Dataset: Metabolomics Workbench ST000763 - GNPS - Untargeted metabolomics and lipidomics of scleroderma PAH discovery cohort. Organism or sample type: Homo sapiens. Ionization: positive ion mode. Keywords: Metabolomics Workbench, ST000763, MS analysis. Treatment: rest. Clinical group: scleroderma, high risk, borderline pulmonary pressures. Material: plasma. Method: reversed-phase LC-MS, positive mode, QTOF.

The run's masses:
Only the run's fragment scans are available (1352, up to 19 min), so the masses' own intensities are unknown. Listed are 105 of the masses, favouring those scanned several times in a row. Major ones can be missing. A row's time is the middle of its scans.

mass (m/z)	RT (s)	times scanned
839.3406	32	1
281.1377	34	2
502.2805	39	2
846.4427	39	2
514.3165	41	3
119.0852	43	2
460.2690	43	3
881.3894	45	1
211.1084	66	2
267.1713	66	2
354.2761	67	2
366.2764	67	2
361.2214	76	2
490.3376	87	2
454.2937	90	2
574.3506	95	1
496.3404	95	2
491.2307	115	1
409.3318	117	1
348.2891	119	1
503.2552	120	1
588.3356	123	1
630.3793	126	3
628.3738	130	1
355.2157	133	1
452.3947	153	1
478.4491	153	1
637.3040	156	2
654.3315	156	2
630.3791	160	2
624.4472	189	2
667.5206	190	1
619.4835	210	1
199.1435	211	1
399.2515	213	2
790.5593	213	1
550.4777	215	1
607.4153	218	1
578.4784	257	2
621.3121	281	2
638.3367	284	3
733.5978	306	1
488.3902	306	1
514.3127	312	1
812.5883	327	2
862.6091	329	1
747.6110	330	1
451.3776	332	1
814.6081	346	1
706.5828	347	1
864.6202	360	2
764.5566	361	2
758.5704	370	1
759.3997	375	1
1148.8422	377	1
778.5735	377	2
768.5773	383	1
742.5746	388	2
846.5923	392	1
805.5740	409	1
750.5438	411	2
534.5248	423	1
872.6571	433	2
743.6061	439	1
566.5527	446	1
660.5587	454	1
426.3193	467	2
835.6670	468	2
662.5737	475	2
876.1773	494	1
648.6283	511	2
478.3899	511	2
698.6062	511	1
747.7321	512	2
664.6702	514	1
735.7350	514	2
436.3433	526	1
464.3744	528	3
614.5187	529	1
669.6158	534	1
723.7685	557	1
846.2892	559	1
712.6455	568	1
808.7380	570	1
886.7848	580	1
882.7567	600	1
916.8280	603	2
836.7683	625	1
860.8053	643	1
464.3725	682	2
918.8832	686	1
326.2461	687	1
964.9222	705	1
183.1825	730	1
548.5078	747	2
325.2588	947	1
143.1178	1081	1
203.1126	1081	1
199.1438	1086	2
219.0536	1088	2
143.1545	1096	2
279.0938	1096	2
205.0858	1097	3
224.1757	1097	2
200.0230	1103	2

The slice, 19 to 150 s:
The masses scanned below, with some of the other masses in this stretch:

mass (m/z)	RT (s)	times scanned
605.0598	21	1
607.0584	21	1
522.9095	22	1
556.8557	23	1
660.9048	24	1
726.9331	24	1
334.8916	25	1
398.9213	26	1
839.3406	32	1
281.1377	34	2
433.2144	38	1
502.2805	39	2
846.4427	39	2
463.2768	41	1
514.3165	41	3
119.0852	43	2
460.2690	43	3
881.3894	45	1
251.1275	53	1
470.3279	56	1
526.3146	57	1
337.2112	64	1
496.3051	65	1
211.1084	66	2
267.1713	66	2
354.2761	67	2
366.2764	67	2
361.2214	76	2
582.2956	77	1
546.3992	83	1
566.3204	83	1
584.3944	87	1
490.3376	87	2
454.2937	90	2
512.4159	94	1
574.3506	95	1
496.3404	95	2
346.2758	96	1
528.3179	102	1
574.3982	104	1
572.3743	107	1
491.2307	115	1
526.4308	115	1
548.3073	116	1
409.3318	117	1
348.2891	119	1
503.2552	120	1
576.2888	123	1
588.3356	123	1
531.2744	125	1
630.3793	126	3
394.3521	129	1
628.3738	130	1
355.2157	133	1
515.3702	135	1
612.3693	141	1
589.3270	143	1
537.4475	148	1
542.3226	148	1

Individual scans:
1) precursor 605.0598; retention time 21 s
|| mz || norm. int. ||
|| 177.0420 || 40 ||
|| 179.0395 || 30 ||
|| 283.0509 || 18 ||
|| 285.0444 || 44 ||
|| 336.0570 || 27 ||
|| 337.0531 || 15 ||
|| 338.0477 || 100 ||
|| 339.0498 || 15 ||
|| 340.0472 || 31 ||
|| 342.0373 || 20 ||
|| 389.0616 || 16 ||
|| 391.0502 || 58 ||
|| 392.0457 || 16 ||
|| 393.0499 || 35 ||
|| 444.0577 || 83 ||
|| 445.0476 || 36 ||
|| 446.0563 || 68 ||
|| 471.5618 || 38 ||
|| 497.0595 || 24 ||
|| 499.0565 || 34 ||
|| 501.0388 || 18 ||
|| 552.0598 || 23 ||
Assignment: Likely inorganic or metal-containing ion. A better scan would help confirm this. Estimated probability 0.58.

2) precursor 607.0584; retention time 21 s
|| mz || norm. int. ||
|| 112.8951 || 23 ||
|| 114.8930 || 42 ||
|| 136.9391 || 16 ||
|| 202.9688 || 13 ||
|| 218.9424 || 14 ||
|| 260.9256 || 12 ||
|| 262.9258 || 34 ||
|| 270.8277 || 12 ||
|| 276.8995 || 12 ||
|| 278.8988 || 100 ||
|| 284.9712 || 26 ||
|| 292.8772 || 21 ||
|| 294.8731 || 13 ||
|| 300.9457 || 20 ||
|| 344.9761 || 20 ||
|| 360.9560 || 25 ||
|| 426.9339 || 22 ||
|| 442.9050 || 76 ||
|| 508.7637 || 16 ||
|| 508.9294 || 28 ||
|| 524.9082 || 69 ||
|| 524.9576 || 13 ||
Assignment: Likely inorganic or metal-containing ion. Estimated probability 0.80.

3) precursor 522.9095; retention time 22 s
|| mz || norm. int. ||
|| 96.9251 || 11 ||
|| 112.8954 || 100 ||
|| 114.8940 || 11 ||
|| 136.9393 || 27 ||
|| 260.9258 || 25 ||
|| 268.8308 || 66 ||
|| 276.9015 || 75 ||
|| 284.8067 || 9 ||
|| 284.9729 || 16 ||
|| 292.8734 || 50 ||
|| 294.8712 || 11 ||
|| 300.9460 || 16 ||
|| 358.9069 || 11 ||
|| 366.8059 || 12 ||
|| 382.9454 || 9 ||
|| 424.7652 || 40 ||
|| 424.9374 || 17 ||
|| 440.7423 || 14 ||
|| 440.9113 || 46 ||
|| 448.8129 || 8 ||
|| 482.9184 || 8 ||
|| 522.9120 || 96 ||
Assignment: Likely inorganic or metal-containing ion. Estimated probability 0.80.

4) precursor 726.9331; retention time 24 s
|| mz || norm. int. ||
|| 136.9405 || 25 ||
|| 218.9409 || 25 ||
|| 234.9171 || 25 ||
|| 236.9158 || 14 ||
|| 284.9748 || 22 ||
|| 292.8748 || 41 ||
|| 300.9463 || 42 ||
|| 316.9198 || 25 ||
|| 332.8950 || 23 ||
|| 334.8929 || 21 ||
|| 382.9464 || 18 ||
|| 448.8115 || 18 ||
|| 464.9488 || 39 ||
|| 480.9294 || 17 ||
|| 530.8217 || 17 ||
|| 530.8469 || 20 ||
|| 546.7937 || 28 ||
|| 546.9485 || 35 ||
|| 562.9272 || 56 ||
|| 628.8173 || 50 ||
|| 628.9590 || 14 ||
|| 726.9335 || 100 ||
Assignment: Probably not a sample metabolite as such: salt cluster ion, C14H24O18PNa6K2+. Estimated probability 0.54.

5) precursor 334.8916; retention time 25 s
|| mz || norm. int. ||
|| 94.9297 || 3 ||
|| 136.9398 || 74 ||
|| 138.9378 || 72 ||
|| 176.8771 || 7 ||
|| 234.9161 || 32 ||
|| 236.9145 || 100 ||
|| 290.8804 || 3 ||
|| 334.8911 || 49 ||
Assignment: Likely inorganic or metal-containing ion. Estimated probability 0.80.

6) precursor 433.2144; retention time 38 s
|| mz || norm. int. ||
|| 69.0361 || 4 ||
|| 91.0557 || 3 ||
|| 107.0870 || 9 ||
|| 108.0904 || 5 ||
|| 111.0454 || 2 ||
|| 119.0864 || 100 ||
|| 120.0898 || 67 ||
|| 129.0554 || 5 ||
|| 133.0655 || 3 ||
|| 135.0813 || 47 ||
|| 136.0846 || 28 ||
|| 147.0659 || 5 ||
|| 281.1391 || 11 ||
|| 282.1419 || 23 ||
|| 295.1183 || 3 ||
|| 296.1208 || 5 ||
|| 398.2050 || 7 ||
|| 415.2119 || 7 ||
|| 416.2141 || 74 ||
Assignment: By mass alone: 135.0813 C9H11O+, 129.0554 C6H9O3+, 119.0864 C9H11+.

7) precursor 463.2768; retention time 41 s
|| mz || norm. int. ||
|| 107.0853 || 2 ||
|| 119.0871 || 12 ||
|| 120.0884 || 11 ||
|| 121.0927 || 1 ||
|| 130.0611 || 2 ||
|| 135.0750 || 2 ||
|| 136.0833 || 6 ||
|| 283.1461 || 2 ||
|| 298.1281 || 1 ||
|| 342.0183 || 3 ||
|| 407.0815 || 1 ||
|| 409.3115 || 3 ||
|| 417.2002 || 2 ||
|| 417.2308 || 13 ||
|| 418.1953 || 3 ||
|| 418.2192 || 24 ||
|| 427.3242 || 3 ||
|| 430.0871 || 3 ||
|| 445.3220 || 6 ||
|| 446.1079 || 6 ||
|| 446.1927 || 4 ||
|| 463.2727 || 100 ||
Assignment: Neutral losses: C2H7N to 418.2192. By mass alone: 107.0853 C8H11+.

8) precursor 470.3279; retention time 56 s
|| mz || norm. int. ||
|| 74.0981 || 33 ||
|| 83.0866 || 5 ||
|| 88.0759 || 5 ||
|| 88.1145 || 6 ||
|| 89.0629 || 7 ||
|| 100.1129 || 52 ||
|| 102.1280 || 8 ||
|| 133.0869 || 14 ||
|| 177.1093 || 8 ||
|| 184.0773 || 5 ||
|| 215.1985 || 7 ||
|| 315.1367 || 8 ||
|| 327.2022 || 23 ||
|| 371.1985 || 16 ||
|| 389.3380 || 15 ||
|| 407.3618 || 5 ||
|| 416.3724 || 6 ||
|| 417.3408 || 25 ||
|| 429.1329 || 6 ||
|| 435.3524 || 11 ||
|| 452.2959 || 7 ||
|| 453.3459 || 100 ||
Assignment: By mass alone: 133.0869 C6H13O3+, 102.1280 C6H16N+, 100.1129 C6H14N+.

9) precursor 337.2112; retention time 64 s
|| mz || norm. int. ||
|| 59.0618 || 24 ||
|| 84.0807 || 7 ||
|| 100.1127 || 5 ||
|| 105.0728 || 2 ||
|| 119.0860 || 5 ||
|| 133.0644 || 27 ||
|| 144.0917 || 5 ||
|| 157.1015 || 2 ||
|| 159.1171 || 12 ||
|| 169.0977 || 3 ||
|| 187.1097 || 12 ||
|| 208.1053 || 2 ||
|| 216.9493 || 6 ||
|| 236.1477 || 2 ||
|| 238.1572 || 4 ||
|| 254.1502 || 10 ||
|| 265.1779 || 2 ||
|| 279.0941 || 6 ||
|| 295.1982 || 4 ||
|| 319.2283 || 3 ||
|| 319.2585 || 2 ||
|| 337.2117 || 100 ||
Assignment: By mass alone: 159.1171 C12H15+, 157.1015 C12H13+, 119.0860 C9H11+, 100.1127 C6H14N+, 84.0807 C5H10N+.

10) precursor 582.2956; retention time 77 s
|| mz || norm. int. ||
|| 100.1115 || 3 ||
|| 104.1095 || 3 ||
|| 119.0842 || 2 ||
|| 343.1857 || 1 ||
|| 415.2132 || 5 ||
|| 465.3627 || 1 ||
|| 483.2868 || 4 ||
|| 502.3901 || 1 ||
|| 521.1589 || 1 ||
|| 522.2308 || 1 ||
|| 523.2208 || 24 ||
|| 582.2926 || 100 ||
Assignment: Ion formula probably C28H50KNO7P+. Another ion of the same compound would help confirm this. Estimated probability 0.52.
Assigned peaks: m/z 582.2926 precursor; m/z 523.2208 C25H41KO7P+; m/z 100.1115 C6H14N+

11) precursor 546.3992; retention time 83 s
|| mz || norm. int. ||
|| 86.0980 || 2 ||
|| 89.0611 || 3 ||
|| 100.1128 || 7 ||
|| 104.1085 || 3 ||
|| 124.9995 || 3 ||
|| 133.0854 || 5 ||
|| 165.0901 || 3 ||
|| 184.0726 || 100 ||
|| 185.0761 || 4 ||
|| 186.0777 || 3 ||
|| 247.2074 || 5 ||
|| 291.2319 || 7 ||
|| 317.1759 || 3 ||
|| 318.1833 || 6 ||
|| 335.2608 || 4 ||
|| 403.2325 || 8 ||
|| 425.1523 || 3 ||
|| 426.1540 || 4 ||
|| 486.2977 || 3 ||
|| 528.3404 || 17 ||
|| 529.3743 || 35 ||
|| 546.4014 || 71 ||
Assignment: Neutral losses: NH3 to 529.3743. By mass alone: 100.1128 C6H14N+.

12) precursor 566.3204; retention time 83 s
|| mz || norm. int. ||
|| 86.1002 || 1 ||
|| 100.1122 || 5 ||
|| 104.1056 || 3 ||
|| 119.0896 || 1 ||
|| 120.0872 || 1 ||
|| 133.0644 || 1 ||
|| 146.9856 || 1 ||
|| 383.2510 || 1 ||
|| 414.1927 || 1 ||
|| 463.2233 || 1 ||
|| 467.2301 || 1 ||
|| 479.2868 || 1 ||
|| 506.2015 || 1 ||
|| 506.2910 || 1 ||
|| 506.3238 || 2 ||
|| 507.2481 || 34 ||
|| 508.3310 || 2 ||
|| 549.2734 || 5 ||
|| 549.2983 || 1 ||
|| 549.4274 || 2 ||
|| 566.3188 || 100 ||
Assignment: Likely formula C28H50NO7P ([M+Na]+, ion C28H50NNaO7P+). Estimated probability 0.73. Likely class: Glycerophospholipids.
Assigned peaks: m/z 566.3188 precursor; m/z 507.2481 C25H41NaO7P+; m/z 100.1122 C6H14N+

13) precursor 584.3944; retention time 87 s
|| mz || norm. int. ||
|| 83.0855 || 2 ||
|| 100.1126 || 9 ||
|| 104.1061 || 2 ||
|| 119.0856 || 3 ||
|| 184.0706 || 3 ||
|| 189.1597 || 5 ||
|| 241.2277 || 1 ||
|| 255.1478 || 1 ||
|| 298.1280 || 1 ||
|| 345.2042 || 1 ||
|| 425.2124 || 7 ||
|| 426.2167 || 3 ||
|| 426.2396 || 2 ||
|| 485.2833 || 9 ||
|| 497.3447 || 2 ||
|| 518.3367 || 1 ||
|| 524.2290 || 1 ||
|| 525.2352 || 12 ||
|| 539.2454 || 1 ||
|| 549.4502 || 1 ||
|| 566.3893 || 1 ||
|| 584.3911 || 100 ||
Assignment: By mass alone: 119.0856 C9H11+, 104.1061 C5H14NO+, 100.1126 C6H14N+, 83.0855 C6H11+.

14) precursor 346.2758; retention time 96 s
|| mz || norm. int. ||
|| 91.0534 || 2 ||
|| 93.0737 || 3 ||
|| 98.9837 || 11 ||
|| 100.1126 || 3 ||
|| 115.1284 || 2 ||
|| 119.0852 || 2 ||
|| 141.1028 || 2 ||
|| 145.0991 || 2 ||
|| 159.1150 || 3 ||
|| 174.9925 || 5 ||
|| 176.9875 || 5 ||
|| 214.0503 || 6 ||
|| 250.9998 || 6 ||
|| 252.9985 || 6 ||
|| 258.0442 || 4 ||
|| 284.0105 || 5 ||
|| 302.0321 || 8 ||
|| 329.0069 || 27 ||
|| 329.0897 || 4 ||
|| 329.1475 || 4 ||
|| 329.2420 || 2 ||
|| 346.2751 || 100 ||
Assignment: By mass alone: 141.1028 C7H13N2O+, 119.0852 C9H11+, 100.1126 C6H14N+.

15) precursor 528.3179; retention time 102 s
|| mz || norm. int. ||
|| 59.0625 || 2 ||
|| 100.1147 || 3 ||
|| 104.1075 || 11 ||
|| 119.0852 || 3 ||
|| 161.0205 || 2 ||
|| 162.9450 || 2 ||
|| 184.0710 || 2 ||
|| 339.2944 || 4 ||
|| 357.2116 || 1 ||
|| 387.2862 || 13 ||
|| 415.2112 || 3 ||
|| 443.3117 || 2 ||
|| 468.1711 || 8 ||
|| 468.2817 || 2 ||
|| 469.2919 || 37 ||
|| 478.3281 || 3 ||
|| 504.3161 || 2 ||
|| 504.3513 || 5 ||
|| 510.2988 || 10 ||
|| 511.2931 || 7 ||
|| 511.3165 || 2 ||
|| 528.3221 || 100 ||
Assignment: Neutral losses: NH3 to 511.2931. By mass alone: 119.0852 C9H11+, 104.1075 C5H14NO+.

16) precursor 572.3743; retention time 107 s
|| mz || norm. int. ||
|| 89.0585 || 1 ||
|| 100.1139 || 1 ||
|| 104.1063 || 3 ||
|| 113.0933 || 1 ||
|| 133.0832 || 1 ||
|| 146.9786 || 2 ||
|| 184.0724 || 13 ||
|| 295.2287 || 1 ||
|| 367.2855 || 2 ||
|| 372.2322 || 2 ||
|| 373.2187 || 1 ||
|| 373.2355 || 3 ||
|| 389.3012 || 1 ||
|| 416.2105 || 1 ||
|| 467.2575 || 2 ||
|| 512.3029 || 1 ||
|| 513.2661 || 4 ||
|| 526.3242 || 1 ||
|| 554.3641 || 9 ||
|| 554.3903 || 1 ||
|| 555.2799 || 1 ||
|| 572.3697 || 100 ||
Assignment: Tentatively the lipid LPC 22:4 (C30H54NO7P, [M+H]+). Estimated probability 0.56.
Assigned peaks: m/z 572.3697 precursor; m/z 554.3641 C30H53NO6P+; m/z 373.2355 C16H38O7P+; m/z 372.2322 C19H35NO4P+; m/z 367.2855 C22H39O4+; m/z 295.2287 C18H31O3+; m/z 184.0724 C5H15NO4P+; m/z 104.1063 C5H14NO+

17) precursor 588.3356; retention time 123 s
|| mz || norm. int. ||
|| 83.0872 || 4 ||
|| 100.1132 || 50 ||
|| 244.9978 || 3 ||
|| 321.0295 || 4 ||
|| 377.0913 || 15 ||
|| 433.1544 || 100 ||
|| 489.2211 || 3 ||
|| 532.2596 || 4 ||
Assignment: By mass alone: 100.1132 C6H14N+. Tentative formulas, best first: C33H50NO6S+ 0.15.

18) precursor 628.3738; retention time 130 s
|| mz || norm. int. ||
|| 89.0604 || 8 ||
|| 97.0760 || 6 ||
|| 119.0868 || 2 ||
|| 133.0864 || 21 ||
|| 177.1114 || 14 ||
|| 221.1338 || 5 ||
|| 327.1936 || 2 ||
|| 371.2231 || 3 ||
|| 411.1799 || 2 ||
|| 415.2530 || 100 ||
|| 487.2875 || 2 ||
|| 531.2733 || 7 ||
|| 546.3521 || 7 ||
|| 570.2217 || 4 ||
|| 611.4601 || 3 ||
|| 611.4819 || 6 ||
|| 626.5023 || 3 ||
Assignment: By mass alone: 97.0760 C5H9N2+, 89.0604 C4H9O2+.

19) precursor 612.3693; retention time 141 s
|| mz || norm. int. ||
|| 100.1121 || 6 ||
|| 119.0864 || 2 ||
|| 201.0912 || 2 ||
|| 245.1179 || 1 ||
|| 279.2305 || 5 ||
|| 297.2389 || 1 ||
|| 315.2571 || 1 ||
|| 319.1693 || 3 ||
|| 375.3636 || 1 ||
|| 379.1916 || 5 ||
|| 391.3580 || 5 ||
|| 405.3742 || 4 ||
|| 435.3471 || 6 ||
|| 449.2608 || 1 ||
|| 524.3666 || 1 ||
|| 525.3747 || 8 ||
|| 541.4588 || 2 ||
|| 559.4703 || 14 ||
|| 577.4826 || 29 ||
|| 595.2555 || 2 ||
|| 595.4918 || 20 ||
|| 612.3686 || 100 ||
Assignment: By mass alone: 119.0864 C9H11+, 100.1121 C6H14N+.

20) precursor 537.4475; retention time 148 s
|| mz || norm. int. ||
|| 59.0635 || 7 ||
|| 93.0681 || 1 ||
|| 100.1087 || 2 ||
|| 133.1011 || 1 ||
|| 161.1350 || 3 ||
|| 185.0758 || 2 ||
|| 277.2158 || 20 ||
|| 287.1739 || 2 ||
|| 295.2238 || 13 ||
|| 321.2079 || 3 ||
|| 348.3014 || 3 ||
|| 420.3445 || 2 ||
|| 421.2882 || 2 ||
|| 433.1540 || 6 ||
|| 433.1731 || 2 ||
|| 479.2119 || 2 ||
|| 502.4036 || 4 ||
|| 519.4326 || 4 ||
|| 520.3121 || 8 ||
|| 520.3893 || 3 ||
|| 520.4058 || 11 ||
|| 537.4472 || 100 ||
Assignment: Composition C28H61N2O7+; not identified further. Another ion of the same compound would help confirm this.

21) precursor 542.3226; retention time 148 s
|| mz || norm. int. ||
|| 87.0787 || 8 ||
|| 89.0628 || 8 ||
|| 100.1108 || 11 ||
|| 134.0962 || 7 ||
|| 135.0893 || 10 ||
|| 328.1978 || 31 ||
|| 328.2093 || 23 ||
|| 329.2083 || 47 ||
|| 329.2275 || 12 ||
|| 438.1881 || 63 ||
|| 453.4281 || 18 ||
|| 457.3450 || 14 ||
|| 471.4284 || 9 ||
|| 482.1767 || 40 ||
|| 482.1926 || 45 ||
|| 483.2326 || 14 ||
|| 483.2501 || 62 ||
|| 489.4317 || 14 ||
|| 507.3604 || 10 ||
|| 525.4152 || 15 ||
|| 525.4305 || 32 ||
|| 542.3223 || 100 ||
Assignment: Ion formula probably C26H50NNaO7P+. This spectrum alone may not be enough to confirm it.

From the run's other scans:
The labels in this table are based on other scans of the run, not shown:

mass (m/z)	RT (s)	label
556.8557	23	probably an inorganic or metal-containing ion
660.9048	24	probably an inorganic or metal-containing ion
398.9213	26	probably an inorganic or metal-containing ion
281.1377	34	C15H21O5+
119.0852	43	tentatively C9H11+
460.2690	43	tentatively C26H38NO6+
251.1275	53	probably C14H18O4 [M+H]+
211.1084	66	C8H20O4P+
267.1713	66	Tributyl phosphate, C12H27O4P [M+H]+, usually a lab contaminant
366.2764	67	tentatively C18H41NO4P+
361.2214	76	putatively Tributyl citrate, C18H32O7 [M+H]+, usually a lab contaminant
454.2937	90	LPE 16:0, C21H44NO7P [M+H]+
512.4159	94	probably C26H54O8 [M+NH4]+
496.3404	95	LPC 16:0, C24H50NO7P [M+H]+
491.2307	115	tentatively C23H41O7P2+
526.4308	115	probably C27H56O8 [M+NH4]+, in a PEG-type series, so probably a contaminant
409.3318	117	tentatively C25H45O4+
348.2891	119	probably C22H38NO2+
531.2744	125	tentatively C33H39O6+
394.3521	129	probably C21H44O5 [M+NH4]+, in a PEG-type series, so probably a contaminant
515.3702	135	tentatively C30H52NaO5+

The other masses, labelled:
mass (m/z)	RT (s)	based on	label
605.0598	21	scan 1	probably an inorganic or metal-containing ion
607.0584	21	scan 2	probably an inorganic or metal-containing ion
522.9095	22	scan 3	probably an inorganic or metal-containing ion
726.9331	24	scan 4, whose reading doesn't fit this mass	unknown
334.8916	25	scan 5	probably an inorganic or metal-containing ion
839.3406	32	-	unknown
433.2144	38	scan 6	unknown
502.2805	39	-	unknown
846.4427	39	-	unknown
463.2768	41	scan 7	unknown
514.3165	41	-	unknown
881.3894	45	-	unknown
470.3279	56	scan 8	unknown
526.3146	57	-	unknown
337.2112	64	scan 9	unknown
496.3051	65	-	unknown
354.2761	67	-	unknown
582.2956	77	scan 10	tentatively C28H50KNO7P+
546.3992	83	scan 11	unknown
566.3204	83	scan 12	probably C28H50NO7P [M+Na]+
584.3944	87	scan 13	unknown
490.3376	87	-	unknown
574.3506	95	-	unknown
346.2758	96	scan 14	unknown
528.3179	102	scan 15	unknown
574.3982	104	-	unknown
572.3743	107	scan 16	tentatively LPC 22:4, C30H54NO7P [M+H]+
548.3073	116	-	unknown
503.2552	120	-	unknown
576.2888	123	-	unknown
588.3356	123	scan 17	unknown
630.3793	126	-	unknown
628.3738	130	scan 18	unknown
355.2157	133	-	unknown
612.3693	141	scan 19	unknown
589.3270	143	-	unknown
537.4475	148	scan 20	probably C28H61N2O7+
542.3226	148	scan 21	tentatively C26H50NNaO7P+